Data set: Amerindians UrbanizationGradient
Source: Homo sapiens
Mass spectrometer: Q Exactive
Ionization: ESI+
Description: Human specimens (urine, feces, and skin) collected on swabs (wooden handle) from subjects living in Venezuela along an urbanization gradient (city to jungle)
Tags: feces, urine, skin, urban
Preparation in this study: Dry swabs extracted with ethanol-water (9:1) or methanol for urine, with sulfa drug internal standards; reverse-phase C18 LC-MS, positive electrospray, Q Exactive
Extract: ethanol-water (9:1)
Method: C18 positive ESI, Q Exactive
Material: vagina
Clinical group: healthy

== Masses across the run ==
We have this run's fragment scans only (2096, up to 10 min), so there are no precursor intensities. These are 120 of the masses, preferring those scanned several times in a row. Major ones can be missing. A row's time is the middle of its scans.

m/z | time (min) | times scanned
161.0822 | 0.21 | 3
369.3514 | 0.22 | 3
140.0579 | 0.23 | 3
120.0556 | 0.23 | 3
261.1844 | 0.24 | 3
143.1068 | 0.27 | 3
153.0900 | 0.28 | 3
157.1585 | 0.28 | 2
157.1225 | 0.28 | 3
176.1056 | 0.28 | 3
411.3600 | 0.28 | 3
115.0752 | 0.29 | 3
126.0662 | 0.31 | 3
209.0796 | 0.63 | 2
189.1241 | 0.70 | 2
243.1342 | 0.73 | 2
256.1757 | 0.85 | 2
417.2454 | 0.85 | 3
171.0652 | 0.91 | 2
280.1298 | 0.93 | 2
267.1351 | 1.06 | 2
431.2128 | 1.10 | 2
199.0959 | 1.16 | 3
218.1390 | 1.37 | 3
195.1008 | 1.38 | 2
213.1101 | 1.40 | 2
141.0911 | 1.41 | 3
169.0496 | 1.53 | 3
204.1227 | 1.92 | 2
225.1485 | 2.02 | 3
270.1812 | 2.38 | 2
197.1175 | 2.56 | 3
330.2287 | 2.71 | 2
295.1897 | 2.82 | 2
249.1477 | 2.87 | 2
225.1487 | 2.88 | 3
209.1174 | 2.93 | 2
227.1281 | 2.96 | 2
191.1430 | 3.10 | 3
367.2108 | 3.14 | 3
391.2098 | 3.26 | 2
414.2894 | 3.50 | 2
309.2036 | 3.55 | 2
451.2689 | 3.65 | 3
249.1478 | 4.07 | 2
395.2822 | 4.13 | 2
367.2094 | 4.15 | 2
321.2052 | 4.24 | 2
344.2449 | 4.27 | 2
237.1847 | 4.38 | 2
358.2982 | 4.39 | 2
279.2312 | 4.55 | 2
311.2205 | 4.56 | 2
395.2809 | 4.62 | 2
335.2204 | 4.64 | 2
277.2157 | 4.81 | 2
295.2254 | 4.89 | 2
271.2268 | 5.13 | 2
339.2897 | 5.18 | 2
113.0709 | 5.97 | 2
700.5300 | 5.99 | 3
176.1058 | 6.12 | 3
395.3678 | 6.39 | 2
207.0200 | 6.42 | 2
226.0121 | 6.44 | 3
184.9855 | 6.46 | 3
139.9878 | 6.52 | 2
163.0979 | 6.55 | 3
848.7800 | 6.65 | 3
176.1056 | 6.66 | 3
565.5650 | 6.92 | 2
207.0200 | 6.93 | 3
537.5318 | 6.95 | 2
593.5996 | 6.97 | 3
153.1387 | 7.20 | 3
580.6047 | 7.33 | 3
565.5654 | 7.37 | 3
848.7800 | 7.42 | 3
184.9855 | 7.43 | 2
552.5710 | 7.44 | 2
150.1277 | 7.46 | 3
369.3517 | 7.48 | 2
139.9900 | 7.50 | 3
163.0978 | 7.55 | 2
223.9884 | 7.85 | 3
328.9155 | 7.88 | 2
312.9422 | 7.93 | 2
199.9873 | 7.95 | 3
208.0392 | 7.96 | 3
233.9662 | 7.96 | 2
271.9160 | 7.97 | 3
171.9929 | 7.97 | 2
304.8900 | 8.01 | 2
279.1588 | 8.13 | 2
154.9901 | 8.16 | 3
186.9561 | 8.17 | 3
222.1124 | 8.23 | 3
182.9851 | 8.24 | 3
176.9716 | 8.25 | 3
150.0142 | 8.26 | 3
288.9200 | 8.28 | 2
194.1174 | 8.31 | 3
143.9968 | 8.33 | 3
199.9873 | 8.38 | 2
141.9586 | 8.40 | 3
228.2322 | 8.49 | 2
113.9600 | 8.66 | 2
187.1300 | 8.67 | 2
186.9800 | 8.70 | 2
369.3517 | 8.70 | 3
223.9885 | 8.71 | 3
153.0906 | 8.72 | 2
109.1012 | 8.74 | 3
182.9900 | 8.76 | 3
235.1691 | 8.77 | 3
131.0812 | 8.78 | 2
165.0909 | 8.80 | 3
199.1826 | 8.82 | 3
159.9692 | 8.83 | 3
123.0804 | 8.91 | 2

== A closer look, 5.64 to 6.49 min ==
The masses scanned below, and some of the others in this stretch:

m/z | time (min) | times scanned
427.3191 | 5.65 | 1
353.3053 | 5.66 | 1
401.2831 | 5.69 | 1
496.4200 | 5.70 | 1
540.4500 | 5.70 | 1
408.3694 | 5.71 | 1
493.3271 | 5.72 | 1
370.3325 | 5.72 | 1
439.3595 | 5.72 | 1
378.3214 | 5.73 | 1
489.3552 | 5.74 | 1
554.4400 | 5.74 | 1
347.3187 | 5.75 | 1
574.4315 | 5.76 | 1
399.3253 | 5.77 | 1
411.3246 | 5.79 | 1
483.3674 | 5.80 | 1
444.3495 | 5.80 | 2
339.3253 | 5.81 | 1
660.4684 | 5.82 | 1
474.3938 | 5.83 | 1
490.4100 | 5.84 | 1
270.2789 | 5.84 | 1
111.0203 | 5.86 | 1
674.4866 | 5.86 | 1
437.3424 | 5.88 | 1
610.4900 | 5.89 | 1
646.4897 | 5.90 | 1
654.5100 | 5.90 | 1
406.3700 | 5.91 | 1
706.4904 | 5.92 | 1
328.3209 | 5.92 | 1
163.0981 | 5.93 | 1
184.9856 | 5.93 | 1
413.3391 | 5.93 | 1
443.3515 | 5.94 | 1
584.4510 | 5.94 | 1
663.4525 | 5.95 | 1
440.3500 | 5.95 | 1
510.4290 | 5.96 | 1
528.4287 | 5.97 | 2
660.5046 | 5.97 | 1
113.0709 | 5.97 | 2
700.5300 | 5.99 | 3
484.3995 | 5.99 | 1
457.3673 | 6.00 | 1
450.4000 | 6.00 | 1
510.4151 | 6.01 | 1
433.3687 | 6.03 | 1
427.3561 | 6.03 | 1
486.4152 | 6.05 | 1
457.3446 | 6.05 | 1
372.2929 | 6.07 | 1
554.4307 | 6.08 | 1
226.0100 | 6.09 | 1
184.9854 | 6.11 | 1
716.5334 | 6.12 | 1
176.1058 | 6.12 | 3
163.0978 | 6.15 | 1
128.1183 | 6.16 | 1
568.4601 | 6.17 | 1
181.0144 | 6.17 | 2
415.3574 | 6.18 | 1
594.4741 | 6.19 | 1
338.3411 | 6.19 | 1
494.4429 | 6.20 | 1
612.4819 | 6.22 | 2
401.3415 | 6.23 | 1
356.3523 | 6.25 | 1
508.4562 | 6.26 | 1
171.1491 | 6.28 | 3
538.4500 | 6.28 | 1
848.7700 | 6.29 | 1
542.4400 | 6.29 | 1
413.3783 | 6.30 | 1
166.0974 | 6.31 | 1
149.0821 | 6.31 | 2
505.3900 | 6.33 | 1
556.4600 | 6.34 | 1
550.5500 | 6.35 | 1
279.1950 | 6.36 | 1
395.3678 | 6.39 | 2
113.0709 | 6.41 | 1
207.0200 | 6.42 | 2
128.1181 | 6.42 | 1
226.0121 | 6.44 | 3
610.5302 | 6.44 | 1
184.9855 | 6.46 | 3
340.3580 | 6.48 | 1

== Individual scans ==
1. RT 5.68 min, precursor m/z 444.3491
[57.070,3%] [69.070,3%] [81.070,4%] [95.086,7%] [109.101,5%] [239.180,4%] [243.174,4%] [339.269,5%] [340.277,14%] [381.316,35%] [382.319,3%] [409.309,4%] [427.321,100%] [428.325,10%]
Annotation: Losses from the precursor: NH3 to 427.321. Tentative formulas, best first: C28H46NO3+, score 0.67. Assuming C28H46NO3+: peaks explained: 427.321 C28H43O3+, 409.309 C28H41O2+, 381.316 C27H41O+, 339.269 C24H35O+, 109.101 C8H13+, 95.086 C7H11+, 81.070 C6H9+.

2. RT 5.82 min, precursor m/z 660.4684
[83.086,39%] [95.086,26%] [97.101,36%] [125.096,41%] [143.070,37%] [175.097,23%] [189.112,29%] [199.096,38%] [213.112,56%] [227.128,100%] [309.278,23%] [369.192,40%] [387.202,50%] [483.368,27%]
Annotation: Ion formula probably C35H66NO10+.
Fragment ions:
  83.086 C6H11+
  95.086 C7H11+
  97.101 C7H13+
  143.070 C7H11O3+
  175.097 C8H15O4+
  189.112 C9H17O4+
  199.096 C10H15O4+
  213.112 C11H17O4+
  227.128 C12H19O4+
  309.278 C20H37O2+
  387.202 C19H31O8+
  483.368 C28H51O6+

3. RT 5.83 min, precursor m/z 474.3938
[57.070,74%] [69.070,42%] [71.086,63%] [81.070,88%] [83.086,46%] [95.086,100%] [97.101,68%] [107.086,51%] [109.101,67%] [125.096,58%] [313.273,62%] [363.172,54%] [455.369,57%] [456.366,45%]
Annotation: Likely formula C30H48O3 ([M+NH4]+, ion C30H52NO3+).
Chance of each structure for C30H48O3 [M+NH4]+:
  Ursolic acid, CC1CCC2(C(=O)O)CCC3(C)C(=CCC4C5(C)CCC(O)C(C)(C)C5CCC43C)C2C1C (6%)
  Oleanolic acid, CC1(C)CCC2(C(=O)O)CCC3(C)C(=CCC4C5(C)CCC(O)C(C)(C)C5CCC43C)C2C1 (4%)
  Maprounic acid, CC1(C)CCC2(C(=O)O)CC=C3C(C)(CCC4C3(C)CCC3C(C)(C)C(O)CCC43C)C2C1 (3%)
  Katonic acid, CC1(C(=O)O)CCC2(C)CCC3(C)C(=CCC4C5(C)CCC(O)C(C)(C)C5CCC43C)C2C1 (3%)
  Bryonolic acid, CC1(C(=O)O)CCC2(C)CCC3(C)C4=C(CCC3(C)C2C1)C1(C)CCC(O)C(C)(C)C1CC4 (3%)
  other (81%)
Fragment ions:
  57.070 C4H9+
  69.070 C5H9+
  71.086 C5H11+
  81.070 C6H9+
  83.086 C6H11+
  95.086 C7H11+
  97.101 C7H13+
  107.086 C8H11+
  109.101 C8H13+
  313.273 C19H37O3+

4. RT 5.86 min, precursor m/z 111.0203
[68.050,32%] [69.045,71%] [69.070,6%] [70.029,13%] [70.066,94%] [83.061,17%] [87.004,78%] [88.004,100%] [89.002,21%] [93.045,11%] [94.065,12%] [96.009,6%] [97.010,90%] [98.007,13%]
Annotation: Unknown.

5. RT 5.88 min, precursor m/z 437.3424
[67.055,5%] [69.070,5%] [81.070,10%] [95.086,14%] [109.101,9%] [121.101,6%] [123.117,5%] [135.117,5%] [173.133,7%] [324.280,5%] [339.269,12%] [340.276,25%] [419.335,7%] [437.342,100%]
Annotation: Ion formula probably C30H45O2+.
Fragment ions:
  67.055 C5H7+
  69.070 C5H9+
  81.070 C6H9+
  95.086 C7H11+
  109.101 C8H13+
  123.117 C9H15+
  135.117 C10H15+
  173.133 C13H17+
  324.280 C24H36+•
  339.269 C24H35O+ (C6H10O lost)
  340.276 C24H36O+•
  437.342 precursor

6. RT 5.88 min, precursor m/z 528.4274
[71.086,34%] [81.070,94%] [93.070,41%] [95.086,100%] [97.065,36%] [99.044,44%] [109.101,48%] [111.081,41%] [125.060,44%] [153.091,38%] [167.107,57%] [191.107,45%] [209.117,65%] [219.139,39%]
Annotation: Ion formula probably C30H58NO6+.
Fragment ions:
  71.086 C5H11+
  81.070 C6H9+
  93.070 C7H9+
  95.086 C7H11+
  97.065 C6H9O+
  99.044 C5H7O2+
  109.101 C8H13+
  111.081 C7H11O+
  125.060 C7H9O2+
  153.091 C9H13O2+
  167.107 C10H15O2+
  191.107 C12H15O2+
  209.117 C12H17O3+
  219.139 C14H19O2+

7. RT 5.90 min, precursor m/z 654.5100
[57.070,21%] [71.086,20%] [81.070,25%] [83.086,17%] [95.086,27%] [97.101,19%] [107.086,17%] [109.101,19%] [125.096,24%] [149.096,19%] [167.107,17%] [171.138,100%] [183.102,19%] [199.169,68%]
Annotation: Fragments with one fitting formula: 109.101 C8H13+, 107.086 C8H11+, 97.101 C7H13+, 95.086 C7H11+, 83.086 C6H11+, 81.070 C6H9+, 71.086 C5H11+, 57.070 C4H9+. Tentative formulas, best first: C41H68NO5+, score 0.49.

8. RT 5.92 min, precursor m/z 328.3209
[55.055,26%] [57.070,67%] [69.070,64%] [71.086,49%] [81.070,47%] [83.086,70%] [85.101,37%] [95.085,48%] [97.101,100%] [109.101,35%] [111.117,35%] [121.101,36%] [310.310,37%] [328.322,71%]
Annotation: The ion is C20H42NO2+.
Fragment ions:
  55.055 C4H7+
  57.070 C4H9+
  69.070 C5H9+
  71.086 C5H11+
  81.070 C6H9+
  83.086 C6H11+
  85.101 C6H13+
  95.085 C7H11+
  97.101 C7H13+
  109.101 C8H13+
  111.117 C8H15+
  310.310 C20H40NO+ (H2O lost)
  328.322 precursor

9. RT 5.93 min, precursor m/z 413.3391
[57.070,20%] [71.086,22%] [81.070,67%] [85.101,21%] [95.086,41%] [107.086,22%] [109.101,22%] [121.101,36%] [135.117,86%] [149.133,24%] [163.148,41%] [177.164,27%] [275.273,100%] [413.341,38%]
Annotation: The ion is C28H45O2+.
Fragment ions:
  57.070 C4H9+
  71.086 C5H11+
  81.070 C6H9+
  85.101 C6H13+
  95.086 C7H11+
  107.086 C8H11+
  109.101 C8H13+
  135.117 C10H15+
  149.133 C11H17+
  163.148 C12H19+
  177.164 C13H21+
  275.273 C20H35+
  413.341 precursor

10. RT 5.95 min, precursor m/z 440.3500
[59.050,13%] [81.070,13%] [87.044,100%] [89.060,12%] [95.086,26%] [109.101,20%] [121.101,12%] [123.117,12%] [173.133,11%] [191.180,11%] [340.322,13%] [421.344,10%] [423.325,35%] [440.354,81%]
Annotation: Losses from the precursor: NH3 to 423.325. Tentative formulas, best first: C29H46NO2+, score 0.62. Assuming C29H46NO2+: peaks explained: 423.325 C29H43O2+, 340.322 C21H42NO2+, 191.180 C14H23+, 173.133 C13H17+, 123.117 C9H15+, 109.101 C8H13+, 95.086 C7H11+, 87.044 C4H7O2+, 81.070 C6H9+, 59.050 C3H7O+.

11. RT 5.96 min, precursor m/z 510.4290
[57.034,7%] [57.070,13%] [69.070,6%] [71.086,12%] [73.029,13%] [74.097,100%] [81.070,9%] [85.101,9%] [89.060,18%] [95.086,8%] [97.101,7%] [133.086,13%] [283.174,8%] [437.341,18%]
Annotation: Fragments with one fitting formula: 97.101 C7H13+, 95.086 C7H11+, 89.060 C4H9O2+, 85.101 C6H13+, 81.070 C6H9+, 74.097 C4H12N+, 73.029 C3H5O2+, 71.086 C5H11+, 69.070 C5H9+, 57.070 C4H9+, 57.034 C3H5O+.

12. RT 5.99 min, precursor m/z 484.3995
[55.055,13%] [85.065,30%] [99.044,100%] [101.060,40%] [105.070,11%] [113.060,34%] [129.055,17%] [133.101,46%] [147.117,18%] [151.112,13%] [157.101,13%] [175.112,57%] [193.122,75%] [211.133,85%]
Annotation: Likely formula C28H50O5 ([M+NH4]+, ion C28H54NO5+).
Fragment ions:
  55.055 C4H7+
  85.065 C5H9O+
  99.044 C5H7O2+
  101.060 C5H9O2+
  105.070 C8H9+
  113.060 C6H9O2+
  129.055 C6H9O3+
  147.117 C11H15+
  151.112 C10H15O+
  157.101 C12H13+
  175.112 C12H15O+
  193.122 C12H17O2+
  211.133 C12H19O3+

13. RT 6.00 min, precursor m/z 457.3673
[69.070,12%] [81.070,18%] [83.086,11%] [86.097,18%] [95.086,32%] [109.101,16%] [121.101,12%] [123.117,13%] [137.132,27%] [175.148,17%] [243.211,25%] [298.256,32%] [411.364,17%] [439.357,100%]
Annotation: Losses from the precursor: H2O to 439.357, CH2O2 to 411.364. Fragments with one fitting formula: 137.132 C10H17+, 123.117 C9H15+, 109.101 C8H13+, 95.086 C7H11+, 86.097 C5H12N+, 83.086 C6H11+, 81.070 C6H9+, 69.070 C5H9+.

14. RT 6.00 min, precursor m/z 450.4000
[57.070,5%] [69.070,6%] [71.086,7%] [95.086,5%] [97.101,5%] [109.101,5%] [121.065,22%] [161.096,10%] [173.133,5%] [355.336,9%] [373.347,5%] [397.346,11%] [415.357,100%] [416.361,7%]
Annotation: Fragments with one fitting formula: 173.133 C13H17+, 97.101 C7H13+, 95.086 C7H11+, 71.086 C5H11+, 69.070 C5H9+, 57.070 C4H9+.

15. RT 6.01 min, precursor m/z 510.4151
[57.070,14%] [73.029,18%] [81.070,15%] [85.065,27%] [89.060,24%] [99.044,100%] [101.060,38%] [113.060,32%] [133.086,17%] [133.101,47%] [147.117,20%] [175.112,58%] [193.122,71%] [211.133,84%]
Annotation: Likely formula C30H52O5 ([M+NH4]+, ion C30H56NO5+).
Fragment ions:
  57.070 C4H9+
  73.029 C3H5O2+
  81.070 C6H9+
  85.065 C5H9O+
  99.044 C5H7O2+
  101.060 C5H9O2+
  113.060 C6H9O2+
  147.117 C11H15+
  175.112 C12H15O+
  193.122 C12H17O2+
  211.133 C12H19O3+

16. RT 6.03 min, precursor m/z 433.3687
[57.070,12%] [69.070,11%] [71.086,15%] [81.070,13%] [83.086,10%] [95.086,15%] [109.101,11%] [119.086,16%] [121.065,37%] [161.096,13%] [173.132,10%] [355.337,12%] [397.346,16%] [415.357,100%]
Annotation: Ion formula probably C28H49O3+. Another ion of the same compound would help confirm this.
Fragment ions:
  57.070 C4H9+
  69.070 C5H9+
  71.086 C5H11+
  81.070 C6H9+
  83.086 C6H11+
  95.086 C7H11+
  109.101 C8H13+
  119.086 C9H11+
  121.065 C8H9O+
  161.096 C11H13O+
  173.132 C13H17+
  355.337 C26H43+ (C2H6O3 lost)
  397.346 C28H45O+ (2 H2O lost)
  415.357 C28H47O2+ (H2O lost)

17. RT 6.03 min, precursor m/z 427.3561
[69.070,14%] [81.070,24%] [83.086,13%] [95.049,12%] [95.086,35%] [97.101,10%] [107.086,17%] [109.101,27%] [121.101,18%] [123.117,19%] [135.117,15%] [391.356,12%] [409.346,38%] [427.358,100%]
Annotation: The ion is C29H47O2+.
Fragment ions:
  69.070 C5H9+
  81.070 C6H9+
  83.086 C6H11+
  95.049 C6H7O+
  95.086 C7H11+
  97.101 C7H13+
  107.086 C8H11+
  109.101 C8H13+
  123.117 C9H15+
  135.117 C10H15+
  409.346 C29H45O+ (H2O lost)
  427.358 precursor

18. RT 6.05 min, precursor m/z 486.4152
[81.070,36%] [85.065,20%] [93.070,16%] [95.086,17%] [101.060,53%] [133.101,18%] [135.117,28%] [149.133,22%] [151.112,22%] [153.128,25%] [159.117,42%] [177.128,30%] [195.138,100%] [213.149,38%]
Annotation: Likely formula C28H52O5 ([M+NH4]+, ion C28H56NO5+).
Fragment ions:
  81.070 C6H9+
  85.065 C5H9O+
  93.070 C7H9+
  95.086 C7H11+
  101.060 C5H9O2+
  135.117 C10H15+
  149.133 C11H17+
  151.112 C10H15O+
  153.128 C10H17O+
  159.117 C12H15+
  177.128 C12H17O+
  195.138 C12H19O2+
  213.149 C12H21O3+

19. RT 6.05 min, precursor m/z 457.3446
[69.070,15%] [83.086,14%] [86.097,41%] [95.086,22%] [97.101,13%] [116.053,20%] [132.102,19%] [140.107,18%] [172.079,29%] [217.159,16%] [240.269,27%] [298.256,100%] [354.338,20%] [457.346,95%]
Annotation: Likely formula C25H48N2O3S ([M+H]+, ion C25H49N2O3S+). Class: Carboxylic acids and derivatives.
Fragment ions:
  69.070 C5H9+
  83.086 C6H11+
  86.097 C5H12N+
  95.086 C7H11+
  97.101 C7H13+
  116.053 C5H10NS+
  132.102 C6H14NO2+
  140.107 C8H14NO+
  172.079 C8H14NOS+
  217.159 C15H21O+
  240.269 C16H34N+
  298.256 C18H36NS+
  354.338 C22H44NO2+
  457.346 precursor

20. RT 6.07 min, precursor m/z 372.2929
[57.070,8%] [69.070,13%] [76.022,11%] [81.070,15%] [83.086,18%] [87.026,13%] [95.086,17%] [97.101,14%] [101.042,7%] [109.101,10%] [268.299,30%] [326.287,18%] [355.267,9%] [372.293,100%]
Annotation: Likely formula C21H41NO2S ([M+H]+, ion C21H42NO2S+). Class: Carboxylic acids and derivatives.
Chance of each structure for C21H41NO2S [M+H]+:
  CCCCCCCCCCCCCCCCCC1NC(C(=O)O)CS1 (in silico) (20%)
  other (80%)
Fragment ions:
  57.070 C4H9+
  69.070 C5H9+
  76.022 C2H6NS+
  81.070 C6H9+
  83.086 C6H11+
  87.026 C4H7S+
  95.086 C7H11+
  97.101 C7H13+
  101.042 C5H9S+
  109.101 C8H13+
  268.299 C18H38N+
  326.287 C20H40NS+ (CH2O2 lost)
  355.267 C21H39O2S+ (NH3 lost)
  372.293 precursor

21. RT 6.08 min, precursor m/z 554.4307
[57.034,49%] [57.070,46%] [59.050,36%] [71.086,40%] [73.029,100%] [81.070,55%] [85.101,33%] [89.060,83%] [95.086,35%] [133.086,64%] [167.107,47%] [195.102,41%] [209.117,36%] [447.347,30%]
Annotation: Fragments with one fitting formula: 95.086 C7H11+, 89.060 C4H9O2+, 85.101 C6H13+, 81.070 C6H9+, 73.029 C3H5O2+, 71.086 C5H11+, 59.050 C3H7O+, 57.070 C4H9+, 57.034 C3H5O+.

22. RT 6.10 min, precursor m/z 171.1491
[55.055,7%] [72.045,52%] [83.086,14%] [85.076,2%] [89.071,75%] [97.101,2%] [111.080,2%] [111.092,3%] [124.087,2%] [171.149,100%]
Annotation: Likely formula C9H18N2O ([M+H]+, ion C9H19N2O+).
Chance of each structure for C9H18N2O [M+H]+:
  3-Cyclohexyl-1,1-dimethylurea, CN(C)C(=O)NC1CCCCC1 (28%)
  other (72%)
Fragment ions:
  55.055 C4H7+
  72.045 C3H6NO+ (C6H13N lost)
  83.086 C6H11+ (C3H8N2O lost)
  89.071 C3H9N2O+ (C6H10 lost)
  111.092 C6H11N2+ (C3H8O lost)
  171.149 precursor

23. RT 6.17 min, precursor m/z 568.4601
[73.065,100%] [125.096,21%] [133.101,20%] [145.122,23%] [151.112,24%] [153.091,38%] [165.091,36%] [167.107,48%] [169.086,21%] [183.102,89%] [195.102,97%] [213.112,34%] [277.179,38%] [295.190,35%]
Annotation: Likely formula C33H58O6 ([M+NH4]+, ion C33H62NO6+).
Fragment ions:
  73.065 C4H9O+
  145.122 C8H17O2+
  151.112 C10H15O+
  153.091 C9H13O2+
  165.091 C10H13O2+
  167.107 C10H15O2+
  169.086 C9H13O3+
  183.102 C10H15O3+
  195.102 C11H15O3+
  213.112 C11H17O4+
  277.179 C17H25O3+
  295.190 C17H27O4+

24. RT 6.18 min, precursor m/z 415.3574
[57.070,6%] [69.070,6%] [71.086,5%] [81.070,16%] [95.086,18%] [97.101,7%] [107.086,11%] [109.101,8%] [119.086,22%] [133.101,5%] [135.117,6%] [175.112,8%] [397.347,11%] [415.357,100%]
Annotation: Likely formula C28H46O2 ([M+H]+, ion C28H47O2+).
Chance of each structure for C28H46O2 [M+H]+:
  7-Ketocampesterol, CC(C)C(C)CCC(C)C1CCC2C3C(=O)C=C4CC(O)CCC4(C)C3CCC12C (12%)
  CC(C)C(C)CCC(C)C1CCC2C3C(C=O)=C4CC(O)CCC4(C)C3CCC12C (10%)
  5a-Campestan-3,6-dion, CC(C)C(C)CCC(C)C1CCC2C3CC(=O)C4CC(=O)CCC4(C)C3CCC12C (4%)
  CCC(CCCC1CCC2C3C(=O)C=C4CC(O)CCC4(C)C3CCC12C)C(C)C (4%)
  CC(CCCC(C)(C)C)C1CCC2C3C(=O)C=C4CC(O)CCC4(C)C3CCC12C (3%)
  other (67%)
Fragment ions:
  57.070 C4H9+
  69.070 C5H9+
  71.086 C5H11+
  81.070 C6H9+
  95.086 C7H11+
  97.101 C7H13+
  107.086 C8H11+
  109.101 C8H13+
  119.086 C9H11+
  135.117 C10H15+
  175.112 C12H15O+
  397.347 C28H45O+ (H2O lost)
  415.357 precursor

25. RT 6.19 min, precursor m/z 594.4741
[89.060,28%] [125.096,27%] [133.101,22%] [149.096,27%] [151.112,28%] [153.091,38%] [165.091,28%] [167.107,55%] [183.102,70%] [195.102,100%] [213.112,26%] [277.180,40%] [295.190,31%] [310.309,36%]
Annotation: The ion is C35H64NO6+.
Fragment ions:
  149.096 C10H13O+
  151.112 C10H15O+
  153.091 C9H13O2+
  165.091 C10H13O2+
  167.107 C10H15O2+
  183.102 C10H15O3+
  195.102 C11H15O3+
  213.112 C11H17O4+
  277.180 C17H25O3+
  295.190 C17H27O4+
  310.309 C20H40NO+

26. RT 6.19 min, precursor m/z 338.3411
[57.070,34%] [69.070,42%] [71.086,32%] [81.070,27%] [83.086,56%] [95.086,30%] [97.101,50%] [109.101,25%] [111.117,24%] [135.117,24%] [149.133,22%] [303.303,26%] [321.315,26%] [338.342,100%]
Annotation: The ion is C22H44NO+. Class: Fatty Acyls.
Fragment ions:
  57.070 C4H9+
  69.070 C5H9+
  71.086 C5H11+
  81.070 C6H9+
  83.086 C6H11+
  95.086 C7H11+
  97.101 C7H13+
  109.101 C8H13+
  111.117 C8H15+
  135.117 C10H15+
  149.133 C11H17+
  303.303 C22H39+ (H2O + NH3 lost)
  321.315 C22H41O+ (NH3 lost)
  338.342 precursor

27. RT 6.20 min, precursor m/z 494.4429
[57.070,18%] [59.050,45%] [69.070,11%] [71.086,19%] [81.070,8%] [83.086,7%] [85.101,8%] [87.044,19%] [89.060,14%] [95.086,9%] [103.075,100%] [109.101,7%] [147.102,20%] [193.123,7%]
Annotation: Likely formula C27H56O6 ([M+NH4]+, ion C27H60NO6+).
Chance of each structure for C27H56O6 [M+NH4]+:
  CCCCCCCCCCCCCCCCOCCOCCOCCOCCOCCOC (35%)
  CCCCCCCCCCCCCCCCOCC(COCCOCCOCCOC)OC (in silico) (3%)
  other (62%)
Fragment ions:
  57.070 C4H9+
  59.050 C3H7O+
  69.070 C5H9+
  71.086 C5H11+
  81.070 C6H9+
  83.086 C6H11+
  85.101 C6H13+
  87.044 C4H7O2+
  95.086 C7H11+
  103.075 C5H11O2+
  109.101 C8H13+
  147.102 C7H15O3+
  193.123 C12H17O2+

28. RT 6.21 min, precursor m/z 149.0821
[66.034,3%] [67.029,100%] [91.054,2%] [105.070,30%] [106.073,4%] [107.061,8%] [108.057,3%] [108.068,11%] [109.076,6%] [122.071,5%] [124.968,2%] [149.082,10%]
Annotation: The ion is C7H9N4+.
Chance of each structure for C7H8N4 [M+H]+:
  (2,6-dimethylpyrimidin-4-yl)cyanamide, Cc1cc(NC#N)nc(C)n1 (44%)
  (4,6-Dimethylpyrimidin-2-yl)cyanamide, Cc1cc(C)nc(NC#N)n1 (12%)
  5,7-dimethyl-[1,2,4]triazolo[1,5-a]pyrimidine, Cc1cc(C)n2ncnc2n1 (9%)
  other (35%)
Fragment ions:
  67.029 C3H3N2+ (C4H6N2 lost)
  107.061 C6H7N2+ (CH2N2 lost)
  108.068 C6H8N2+•
  109.076 C6H9N2+ (CN2 lost)
  122.071 C6H8N3+ (HCN lost)
  149.082 precursor

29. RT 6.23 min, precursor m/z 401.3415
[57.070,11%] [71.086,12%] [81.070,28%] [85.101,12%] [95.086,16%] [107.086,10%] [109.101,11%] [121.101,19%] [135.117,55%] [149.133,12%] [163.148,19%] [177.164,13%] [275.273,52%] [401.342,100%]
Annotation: The ion is C27H45O2+.
Fragment ions:
  57.070 C4H9+
  71.086 C5H11+
  81.070 C6H9+
  85.101 C6H13+
  95.086 C7H11+
  107.086 C8H11+
  109.101 C8H13+
  135.117 C10H15+
  149.133 C11H17+
  163.148 C12H19+
  177.164 C13H21+
  275.273 C20H35+
  401.342 precursor

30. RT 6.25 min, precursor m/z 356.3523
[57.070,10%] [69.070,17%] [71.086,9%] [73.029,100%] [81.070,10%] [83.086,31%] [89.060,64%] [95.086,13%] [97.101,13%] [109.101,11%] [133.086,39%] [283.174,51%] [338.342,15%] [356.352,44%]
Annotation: Ion formula probably C22H46NO2+.
Fragment ions:
  57.070 C4H9+
  69.070 C5H9+
  71.086 C5H11+
  73.029 C3H5O2+
  81.070 C6H9+
  83.086 C6H11+
  95.086 C7H11+
  97.101 C7H13+
  109.101 C8H13+
  338.342 C22H44NO+ (H2O lost)
  356.352 precursor

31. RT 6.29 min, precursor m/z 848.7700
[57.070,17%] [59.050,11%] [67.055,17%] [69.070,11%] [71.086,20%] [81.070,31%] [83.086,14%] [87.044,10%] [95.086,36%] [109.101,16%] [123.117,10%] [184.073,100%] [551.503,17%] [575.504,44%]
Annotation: Level 3: TG 50:2 | C53H98O6 | [M+NH4]+.
Fragment ions:
  57.070 C4H9+
  59.050 C3H7O+
  67.055 C5H7+
  69.070 C5H9+
  71.086 C5H11+
  81.070 C6H9+
  83.086 C6H11+
  87.044 C4H7O2+
  95.086 C7H11+
  109.101 C8H13+
  123.117 C9H15+
  551.503 C35H67O4+
  575.504 C37H67O4+

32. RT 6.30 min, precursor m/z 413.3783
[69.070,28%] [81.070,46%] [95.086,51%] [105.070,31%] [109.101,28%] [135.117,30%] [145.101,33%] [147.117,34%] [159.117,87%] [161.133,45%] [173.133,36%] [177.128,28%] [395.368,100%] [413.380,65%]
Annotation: Level 3: related to the [M+H-H2O]+ ion of 7alpha-Hydroxycholesterol, CC(C)CCCC(C)C1CCC2C3C(O)C=C4CC(O)CCC4(C)C3CCC12C, with +C2H4 (+28.0313 Da). Ion formula C29H49O+.
Fragment ions:
  69.070 C5H9+
  81.070 C6H9+
  95.086 C7H11+
  105.070 C8H9+
  109.101 C8H13+
  135.117 C10H15+
  145.101 C11H13+
  147.117 C11H15+
  159.117 C12H15+
  161.133 C12H17+
  173.133 C13H17+
  177.128 C12H17O+
  395.368 C29H47+ (H2O lost)
  413.380 precursor

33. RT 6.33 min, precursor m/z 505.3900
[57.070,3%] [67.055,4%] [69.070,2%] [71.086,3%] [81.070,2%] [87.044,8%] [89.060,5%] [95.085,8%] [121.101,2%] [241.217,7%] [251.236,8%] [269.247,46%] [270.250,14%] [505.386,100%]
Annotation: Fragments with one fitting formula: 95.085 C7H11+, 89.060 C4H9O2+, 87.044 C4H7O2+, 81.070 C6H9+, 71.086 C5H11+, 67.055 C5H7+, 57.070 C4H9+.

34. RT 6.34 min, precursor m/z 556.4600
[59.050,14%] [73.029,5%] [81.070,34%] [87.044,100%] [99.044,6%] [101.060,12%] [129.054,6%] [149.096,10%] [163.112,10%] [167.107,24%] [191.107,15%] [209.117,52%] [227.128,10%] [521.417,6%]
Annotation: Likely formula C32H58O6 ([M+NH4]+, ion C32H62NO6+).
Fragment ions:
  59.050 C3H7O+
  73.029 C3H5O2+
  81.070 C6H9+
  87.044 C4H7O2+
  99.044 C5H7O2+
  101.060 C5H9O2+
  129.054 C6H9O3+
  149.096 C10H13O+
  163.112 C11H15O+
  167.107 C10H15O2+
  191.107 C12H15O2+
  209.117 C12H17O3+
  227.128 C12H19O4+

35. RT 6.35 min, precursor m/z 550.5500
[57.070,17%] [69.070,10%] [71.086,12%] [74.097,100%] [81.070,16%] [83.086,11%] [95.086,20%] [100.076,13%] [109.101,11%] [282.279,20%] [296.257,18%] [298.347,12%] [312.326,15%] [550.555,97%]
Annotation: Fragments with one fitting formula: 109.101 C8H13+, 95.086 C7H11+, 83.086 C6H11+, 81.070 C6H9+, 74.097 C4H12N+, 71.086 C5H11+, 69.070 C5H9+, 57.070 C4H9+.

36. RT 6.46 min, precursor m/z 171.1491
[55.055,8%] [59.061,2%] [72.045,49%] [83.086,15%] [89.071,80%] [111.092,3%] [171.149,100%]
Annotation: Likely formula C9H18N2O ([M+H]+, ion C9H19N2O+).
Chance of each structure for C9H18N2O [M+H]+:
  3-Cyclohexyl-1,1-dimethylurea, CN(C)C(=O)NC1CCCCC1 (28%)
  other (72%)
Fragment ions:
  55.055 C4H7+
  72.045 C3H6NO+ (C6H13N lost)
  83.086 C6H11+ (C3H8N2O lost)
  89.071 C3H9N2O+ (C6H10 lost)
  171.149 precursor

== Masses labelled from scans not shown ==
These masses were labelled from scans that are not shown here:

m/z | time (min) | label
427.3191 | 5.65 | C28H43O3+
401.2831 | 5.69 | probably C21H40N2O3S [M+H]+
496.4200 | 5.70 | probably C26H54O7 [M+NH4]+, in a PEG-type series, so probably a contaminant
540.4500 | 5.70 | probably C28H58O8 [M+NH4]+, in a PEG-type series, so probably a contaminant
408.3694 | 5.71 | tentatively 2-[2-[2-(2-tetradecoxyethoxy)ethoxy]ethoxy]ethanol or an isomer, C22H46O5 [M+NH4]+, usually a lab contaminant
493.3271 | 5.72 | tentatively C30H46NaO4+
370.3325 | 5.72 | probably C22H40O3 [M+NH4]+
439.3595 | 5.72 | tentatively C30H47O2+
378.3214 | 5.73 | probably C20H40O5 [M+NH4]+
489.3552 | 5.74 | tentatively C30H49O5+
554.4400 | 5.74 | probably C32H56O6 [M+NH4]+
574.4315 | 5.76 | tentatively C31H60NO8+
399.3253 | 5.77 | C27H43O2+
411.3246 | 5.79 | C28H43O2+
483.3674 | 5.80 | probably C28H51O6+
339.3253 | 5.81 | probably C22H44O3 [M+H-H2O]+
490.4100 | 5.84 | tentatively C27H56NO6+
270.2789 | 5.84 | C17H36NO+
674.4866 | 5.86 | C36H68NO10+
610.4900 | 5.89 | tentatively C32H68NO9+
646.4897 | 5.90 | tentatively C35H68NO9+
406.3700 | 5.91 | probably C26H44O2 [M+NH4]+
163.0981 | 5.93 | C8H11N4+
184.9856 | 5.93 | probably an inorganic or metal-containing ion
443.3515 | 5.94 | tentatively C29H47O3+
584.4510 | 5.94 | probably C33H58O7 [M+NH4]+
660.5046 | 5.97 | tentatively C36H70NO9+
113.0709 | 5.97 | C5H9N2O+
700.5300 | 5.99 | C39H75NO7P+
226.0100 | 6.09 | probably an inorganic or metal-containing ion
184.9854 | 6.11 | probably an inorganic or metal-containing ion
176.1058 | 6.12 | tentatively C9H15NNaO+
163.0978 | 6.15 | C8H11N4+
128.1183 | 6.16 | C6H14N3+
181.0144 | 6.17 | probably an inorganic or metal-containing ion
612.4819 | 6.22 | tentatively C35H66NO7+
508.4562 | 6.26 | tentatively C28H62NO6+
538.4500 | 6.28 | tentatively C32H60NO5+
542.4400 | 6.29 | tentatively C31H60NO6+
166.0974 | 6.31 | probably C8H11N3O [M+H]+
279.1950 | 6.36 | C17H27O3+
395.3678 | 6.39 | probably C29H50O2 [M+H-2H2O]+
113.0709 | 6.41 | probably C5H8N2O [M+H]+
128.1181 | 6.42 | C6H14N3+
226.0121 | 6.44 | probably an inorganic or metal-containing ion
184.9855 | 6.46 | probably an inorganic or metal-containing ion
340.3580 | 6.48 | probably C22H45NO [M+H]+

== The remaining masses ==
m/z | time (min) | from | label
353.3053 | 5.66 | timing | probably [M+H]+ of the molecule that gives 370.3325 (C22H40O3)
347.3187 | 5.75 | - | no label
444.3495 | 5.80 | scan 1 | no label
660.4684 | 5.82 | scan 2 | tentatively C35H66NO10+
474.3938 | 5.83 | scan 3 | probably C30H48O3 [M+NH4]+
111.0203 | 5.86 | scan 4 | no label
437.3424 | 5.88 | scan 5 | tentatively C30H45O2+
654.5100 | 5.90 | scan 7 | no label
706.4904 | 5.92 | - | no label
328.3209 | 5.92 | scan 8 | C20H42NO2+
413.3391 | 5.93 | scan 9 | C28H45O2+
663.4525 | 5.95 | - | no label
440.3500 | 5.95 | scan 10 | no label
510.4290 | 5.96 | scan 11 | no label
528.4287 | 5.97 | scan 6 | tentatively C30H58NO6+
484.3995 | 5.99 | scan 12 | probably C28H50O5 [M+NH4]+
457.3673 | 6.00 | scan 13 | no label
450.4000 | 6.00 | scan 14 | no label
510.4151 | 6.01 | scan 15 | probably C30H52O5 [M+NH4]+
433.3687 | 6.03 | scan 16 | tentatively C28H49O3+
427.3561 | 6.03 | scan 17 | C29H47O2+
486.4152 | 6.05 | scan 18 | probably C28H52O5 [M+NH4]+
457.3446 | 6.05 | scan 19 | probably C25H48N2O3S [M+H]+
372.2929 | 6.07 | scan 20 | probably C21H41NO2S [M+H]+
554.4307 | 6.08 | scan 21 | no label
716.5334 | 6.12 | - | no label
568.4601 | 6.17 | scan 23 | probably C33H58O6 [M+NH4]+
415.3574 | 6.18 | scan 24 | probably C28H46O2 [M+H]+
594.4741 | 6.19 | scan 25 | C35H64NO6+
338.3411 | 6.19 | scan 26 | C22H44NO+
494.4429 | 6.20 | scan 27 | probably C27H56O6 [M+NH4]+
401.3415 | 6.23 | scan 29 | C27H45O2+
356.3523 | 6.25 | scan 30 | tentatively C22H46NO2+
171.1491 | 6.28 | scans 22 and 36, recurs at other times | probably C9H18N2O [M+H]+ (perhaps background, or a peak's tail)
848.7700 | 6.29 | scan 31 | TG 50:2, C53H98O6 [M+NH4]+
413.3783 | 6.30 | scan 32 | C29H49O+
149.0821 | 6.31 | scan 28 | C7H9N4+
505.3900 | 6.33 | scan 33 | no label
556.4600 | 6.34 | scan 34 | probably C32H58O6 [M+NH4]+
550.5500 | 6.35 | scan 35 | no label
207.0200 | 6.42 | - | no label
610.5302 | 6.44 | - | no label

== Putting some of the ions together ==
- At 5.72 min, 2 masses probably come from one molecule, C22H40O3: 370.3325 [M+NH4]+ and 353.3053 [M+H]+.